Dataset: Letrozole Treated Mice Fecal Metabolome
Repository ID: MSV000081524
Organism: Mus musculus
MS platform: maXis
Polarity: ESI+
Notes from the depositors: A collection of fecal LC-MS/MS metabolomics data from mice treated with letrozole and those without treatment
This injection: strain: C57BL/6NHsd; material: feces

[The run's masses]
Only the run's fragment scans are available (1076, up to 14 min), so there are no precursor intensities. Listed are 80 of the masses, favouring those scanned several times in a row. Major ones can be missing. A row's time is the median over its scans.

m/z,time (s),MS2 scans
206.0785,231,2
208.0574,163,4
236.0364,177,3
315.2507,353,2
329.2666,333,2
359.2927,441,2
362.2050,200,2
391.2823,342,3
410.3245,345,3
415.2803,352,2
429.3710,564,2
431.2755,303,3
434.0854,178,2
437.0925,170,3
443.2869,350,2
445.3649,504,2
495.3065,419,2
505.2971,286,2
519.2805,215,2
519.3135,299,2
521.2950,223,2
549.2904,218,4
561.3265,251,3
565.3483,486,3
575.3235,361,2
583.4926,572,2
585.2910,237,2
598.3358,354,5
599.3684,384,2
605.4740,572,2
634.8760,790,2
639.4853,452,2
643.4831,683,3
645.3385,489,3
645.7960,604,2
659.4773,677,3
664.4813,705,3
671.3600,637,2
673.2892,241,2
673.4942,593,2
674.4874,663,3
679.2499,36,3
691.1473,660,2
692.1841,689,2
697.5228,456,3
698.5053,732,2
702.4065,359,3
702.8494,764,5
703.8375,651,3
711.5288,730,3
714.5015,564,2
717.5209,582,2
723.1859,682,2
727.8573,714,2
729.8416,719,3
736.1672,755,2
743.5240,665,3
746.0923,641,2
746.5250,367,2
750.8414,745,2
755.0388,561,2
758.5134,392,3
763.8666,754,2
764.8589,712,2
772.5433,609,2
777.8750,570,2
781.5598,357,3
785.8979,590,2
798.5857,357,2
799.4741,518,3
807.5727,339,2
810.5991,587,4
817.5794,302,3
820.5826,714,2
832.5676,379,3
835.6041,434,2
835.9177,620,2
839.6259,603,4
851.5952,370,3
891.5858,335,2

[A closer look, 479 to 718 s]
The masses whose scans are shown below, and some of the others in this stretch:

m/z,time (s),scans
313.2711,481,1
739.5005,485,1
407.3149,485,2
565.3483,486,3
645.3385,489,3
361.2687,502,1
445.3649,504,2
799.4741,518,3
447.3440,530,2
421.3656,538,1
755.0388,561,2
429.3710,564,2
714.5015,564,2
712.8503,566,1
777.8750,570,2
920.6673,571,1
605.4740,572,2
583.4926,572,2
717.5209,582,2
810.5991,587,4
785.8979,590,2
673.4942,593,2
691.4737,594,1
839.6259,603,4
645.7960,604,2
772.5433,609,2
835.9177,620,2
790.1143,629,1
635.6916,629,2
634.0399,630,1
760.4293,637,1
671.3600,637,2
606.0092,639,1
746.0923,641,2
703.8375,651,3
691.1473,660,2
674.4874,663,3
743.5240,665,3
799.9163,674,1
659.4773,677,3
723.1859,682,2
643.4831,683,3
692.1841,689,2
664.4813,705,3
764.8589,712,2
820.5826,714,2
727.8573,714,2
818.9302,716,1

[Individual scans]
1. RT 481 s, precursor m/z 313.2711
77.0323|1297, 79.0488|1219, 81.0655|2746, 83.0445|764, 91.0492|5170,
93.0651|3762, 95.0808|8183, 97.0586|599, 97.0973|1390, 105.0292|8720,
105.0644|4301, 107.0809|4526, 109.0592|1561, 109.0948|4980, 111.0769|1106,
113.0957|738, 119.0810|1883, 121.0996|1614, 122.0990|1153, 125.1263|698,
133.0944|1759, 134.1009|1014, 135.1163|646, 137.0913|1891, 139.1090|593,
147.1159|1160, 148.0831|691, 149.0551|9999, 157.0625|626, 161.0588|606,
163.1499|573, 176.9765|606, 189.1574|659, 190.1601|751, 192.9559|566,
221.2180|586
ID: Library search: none. Formula: undetermined. Fragments with one fitting formula: 113.0957 C7H13O+, 105.0644 C3H9N2O2+.

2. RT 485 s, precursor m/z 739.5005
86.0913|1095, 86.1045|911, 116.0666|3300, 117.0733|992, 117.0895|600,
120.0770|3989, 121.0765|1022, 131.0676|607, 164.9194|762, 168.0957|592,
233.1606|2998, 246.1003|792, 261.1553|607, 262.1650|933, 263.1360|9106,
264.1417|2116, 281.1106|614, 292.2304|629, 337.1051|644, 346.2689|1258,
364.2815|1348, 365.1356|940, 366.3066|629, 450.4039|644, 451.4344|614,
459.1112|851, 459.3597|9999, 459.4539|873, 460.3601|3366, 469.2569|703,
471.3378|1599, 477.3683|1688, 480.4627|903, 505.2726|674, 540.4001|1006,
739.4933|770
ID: Likely formula C42H66N4O7 ([M+H]+, ion C42H67N4O7+). (p = 0.93). Likely class: Carboxylic acids and derivatives.
Fragment ions:
- 117.0895: C6H13O2+
- 168.0957: C4H14N3O4+
- 233.1606: C14H21N2O+
- 246.1003: C16H12N3+
- 261.1553: C15H21N2O2+
- 263.1360: C14H19N2O3+
- 281.1106: C13H17N2O5+
- 364.2815: C22H38NO3+
- 366.3066: C21H40N3O2+
- 450.4039: C32H52N+
- 451.4344: C27H55N4O+
- 459.4539: C32H59O+
- 471.3378: C25H47N2O6+
- 477.3683: C33H49O2+
- 540.4001: C34H54NO4+
- 739.4933: C42H67N4O7+ (precursor)

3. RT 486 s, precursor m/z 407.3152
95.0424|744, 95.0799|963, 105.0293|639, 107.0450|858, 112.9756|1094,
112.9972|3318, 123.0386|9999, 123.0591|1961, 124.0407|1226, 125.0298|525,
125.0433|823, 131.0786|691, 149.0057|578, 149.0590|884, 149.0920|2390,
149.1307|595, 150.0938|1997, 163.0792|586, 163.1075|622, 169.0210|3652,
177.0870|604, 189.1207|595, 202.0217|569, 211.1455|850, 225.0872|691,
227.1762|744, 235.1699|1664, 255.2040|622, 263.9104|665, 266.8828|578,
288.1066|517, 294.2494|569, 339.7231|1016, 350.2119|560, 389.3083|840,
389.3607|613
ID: Ion formula probably C25H43O4+. Much of the strong signal is not assigned to this ion.

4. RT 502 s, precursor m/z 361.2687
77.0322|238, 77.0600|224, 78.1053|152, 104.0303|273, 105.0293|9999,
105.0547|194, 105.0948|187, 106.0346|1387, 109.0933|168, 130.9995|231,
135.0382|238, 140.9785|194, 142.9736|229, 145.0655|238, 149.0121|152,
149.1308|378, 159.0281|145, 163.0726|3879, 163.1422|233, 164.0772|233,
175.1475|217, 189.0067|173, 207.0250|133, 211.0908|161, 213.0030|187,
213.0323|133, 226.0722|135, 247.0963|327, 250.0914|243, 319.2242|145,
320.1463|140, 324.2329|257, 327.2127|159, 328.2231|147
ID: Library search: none. Formula candidates: C18H37N2O5+ 0.23.

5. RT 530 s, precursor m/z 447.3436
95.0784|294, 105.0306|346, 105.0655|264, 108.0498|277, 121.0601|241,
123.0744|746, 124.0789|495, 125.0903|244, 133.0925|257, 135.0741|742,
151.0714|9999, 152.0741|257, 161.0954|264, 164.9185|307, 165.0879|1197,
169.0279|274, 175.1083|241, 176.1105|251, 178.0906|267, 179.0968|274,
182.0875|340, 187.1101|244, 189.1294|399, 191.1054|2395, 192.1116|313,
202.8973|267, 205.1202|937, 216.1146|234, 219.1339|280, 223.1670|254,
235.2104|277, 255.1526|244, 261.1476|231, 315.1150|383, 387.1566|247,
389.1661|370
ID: Ion formula probably C28H47O4+. A better scan would help confirm this. Much of the strong signal is not assigned to this ion.

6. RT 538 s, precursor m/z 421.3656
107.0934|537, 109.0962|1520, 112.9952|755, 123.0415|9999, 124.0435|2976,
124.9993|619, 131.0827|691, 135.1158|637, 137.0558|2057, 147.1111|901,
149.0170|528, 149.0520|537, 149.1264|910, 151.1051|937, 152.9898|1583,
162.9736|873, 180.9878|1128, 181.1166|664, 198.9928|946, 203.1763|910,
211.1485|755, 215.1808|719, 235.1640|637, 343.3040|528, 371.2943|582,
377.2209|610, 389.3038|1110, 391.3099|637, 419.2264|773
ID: Ion formula probably C27H49O3+. Much of the strong signal is not assigned to this ion.

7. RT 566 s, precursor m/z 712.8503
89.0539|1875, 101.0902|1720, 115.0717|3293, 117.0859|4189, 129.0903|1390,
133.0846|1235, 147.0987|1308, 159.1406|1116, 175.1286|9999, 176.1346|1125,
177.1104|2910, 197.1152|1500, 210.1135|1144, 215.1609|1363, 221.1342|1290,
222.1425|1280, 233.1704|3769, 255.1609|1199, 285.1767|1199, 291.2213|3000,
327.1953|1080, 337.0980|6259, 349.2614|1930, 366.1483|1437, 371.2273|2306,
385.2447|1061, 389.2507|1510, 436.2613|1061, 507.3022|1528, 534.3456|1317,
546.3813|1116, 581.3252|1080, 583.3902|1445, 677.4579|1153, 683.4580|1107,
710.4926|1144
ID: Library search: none. Formula: undetermined. Fragments with one fitting formula: 129.0903 C7H13O2+.

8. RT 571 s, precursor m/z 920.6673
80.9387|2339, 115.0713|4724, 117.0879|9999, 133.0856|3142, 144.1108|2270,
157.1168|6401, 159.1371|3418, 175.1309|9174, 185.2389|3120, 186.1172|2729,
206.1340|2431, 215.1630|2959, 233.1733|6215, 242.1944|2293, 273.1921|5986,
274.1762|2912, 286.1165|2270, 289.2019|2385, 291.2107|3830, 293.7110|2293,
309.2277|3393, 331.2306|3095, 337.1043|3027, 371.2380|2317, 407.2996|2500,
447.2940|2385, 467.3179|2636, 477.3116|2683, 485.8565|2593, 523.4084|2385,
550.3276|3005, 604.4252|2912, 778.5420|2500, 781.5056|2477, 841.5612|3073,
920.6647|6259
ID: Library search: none. Formula: undetermined. Fragments with one fitting formula: 159.1371 C9H19O2+, 144.1108 C6H14N3O+.

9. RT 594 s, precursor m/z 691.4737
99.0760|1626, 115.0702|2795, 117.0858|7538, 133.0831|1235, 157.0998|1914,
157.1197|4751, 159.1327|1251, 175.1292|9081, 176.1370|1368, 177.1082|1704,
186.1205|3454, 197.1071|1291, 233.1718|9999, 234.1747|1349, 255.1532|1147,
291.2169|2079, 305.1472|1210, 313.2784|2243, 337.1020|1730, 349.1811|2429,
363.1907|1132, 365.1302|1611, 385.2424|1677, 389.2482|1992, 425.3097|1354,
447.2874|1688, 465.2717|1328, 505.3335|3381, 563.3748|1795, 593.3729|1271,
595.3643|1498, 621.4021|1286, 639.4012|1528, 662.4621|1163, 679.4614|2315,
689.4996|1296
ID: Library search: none. Formula: undetermined. Fragments with one fitting formula: 157.0998 C12H13+.

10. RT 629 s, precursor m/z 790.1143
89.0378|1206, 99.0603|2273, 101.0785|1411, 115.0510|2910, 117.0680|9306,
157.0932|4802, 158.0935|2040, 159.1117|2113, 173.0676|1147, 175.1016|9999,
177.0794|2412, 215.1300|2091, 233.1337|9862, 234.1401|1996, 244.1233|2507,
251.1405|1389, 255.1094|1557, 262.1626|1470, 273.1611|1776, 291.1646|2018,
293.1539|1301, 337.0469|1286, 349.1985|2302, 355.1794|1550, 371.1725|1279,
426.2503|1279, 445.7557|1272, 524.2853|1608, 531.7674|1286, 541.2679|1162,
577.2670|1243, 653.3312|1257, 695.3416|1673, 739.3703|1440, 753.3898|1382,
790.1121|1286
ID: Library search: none. Formula: undetermined. Fragments with one fitting formula: 117.0680 C9H9+, 89.0378 C7H5+.

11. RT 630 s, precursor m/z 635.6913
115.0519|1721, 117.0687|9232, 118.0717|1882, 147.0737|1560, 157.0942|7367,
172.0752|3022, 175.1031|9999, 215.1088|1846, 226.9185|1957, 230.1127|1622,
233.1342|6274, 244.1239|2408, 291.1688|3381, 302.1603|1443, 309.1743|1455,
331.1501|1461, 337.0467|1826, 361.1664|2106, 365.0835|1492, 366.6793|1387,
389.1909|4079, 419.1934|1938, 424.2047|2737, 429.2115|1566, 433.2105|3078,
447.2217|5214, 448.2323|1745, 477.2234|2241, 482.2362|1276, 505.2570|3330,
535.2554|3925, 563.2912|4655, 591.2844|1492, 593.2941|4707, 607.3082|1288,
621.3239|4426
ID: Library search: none. Formula: undetermined. Fragments with one fitting formula: 147.0737 C5H11N2O3+, 117.0687 C9H9+.

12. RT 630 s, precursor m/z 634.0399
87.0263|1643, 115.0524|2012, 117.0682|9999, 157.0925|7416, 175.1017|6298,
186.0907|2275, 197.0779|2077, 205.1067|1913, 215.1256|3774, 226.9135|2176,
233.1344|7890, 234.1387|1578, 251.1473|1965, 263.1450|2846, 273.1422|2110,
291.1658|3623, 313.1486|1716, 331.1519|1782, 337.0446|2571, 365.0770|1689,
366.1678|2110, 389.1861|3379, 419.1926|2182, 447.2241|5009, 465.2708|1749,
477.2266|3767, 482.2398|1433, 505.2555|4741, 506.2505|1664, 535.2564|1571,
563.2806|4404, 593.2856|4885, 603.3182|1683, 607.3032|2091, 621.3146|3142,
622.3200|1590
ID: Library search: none. Formula: undetermined. Fragments with one fitting formula: 117.0682 C9H9+, 115.0524 C9H7+.

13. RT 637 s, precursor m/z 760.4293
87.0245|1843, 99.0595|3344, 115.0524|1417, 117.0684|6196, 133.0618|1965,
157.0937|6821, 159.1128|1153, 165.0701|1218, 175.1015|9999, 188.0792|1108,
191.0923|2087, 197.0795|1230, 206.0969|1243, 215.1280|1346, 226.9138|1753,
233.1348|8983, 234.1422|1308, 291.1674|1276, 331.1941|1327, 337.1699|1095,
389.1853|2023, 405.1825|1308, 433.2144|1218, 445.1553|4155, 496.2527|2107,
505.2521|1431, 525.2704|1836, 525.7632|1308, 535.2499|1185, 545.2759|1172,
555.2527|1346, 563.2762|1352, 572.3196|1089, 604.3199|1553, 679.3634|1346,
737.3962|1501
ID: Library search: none. Formula: undetermined. Fragments with one fitting formula: 117.0684 C9H9+, 115.0524 C9H7+.

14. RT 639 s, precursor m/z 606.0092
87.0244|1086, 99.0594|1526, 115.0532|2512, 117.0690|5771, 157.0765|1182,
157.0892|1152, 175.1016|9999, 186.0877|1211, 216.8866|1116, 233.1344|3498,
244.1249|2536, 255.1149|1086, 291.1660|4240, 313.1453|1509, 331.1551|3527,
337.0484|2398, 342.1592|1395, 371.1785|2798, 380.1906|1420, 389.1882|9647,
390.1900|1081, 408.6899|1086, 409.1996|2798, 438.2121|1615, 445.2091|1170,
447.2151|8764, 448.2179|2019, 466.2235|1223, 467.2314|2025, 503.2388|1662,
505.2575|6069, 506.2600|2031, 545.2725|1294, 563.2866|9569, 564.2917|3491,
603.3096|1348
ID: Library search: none. Formula: undetermined. Fragments with one fitting formula: 117.0690 C9H9+, 115.0532 C9H7+.

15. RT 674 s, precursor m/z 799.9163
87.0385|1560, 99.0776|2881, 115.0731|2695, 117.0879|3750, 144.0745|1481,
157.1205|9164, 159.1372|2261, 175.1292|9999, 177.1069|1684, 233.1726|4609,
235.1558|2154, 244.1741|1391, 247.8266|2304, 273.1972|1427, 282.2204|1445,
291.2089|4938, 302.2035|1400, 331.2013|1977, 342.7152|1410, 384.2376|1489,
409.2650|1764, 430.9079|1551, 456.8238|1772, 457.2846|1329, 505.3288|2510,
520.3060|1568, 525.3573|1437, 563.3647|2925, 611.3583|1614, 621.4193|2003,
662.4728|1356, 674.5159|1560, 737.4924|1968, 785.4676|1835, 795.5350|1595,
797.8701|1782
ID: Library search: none. Formula: undetermined. Fragments with one fitting formula: 159.1372 C9H19O2+, 144.0745 C5H10N3O2+.

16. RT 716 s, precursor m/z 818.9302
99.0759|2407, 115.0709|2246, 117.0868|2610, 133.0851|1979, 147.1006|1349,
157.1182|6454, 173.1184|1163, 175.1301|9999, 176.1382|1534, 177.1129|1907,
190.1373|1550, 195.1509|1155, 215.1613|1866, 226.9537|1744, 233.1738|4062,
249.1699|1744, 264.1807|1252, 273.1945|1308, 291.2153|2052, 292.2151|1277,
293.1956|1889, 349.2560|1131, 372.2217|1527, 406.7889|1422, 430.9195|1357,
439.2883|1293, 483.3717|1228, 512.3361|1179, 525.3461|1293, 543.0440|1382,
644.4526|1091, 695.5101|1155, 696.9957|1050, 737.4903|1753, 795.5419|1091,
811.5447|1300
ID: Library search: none. Formula: undetermined. Fragments with one fitting formula: 147.1006 C7H15O3+, 133.0851 C6H13O3+.

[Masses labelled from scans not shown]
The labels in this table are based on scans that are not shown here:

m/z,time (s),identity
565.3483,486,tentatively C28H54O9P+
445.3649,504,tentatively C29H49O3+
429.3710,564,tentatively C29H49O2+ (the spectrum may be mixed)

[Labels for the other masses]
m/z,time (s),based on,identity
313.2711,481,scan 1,unknown
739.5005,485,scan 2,probably C42H66N4O7 [M+H]+
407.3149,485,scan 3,tentatively C25H43O4+ (the spectrum may be mixed)
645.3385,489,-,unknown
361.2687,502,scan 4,unknown
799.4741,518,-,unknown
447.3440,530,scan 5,tentatively C28H47O4+ (the spectrum may be mixed)
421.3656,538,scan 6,tentatively C27H49O3+ (the spectrum may be mixed)
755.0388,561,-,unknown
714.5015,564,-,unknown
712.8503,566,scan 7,unknown
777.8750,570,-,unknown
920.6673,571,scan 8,unknown
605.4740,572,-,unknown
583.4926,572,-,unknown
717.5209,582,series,"likely an ethoxylated polymer, one of a series 44.026 Da apart in neutral mass"
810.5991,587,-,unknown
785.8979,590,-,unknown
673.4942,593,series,"likely an ethoxylated polymer, one of a series 44.026 Da apart in neutral mass"
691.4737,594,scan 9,unknown
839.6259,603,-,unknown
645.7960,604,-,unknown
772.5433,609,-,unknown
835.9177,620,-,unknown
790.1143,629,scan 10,unknown
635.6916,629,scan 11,unknown
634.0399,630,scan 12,unknown
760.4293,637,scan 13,unknown
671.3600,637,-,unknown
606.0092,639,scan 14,unknown
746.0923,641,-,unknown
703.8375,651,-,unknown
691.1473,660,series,"likely an ethoxylated polymer, one of a series 44.026 Da apart in neutral mass"
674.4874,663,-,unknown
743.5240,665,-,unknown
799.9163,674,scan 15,unknown
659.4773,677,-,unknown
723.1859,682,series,"likely an ethoxylated polymer, one of a series 44.026 Da apart in neutral mass"
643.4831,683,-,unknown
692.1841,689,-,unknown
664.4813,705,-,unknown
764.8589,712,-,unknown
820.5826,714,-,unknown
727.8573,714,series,"likely an ethoxylated polymer, one of a series 44.026 Da apart in neutral mass"
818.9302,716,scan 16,unknown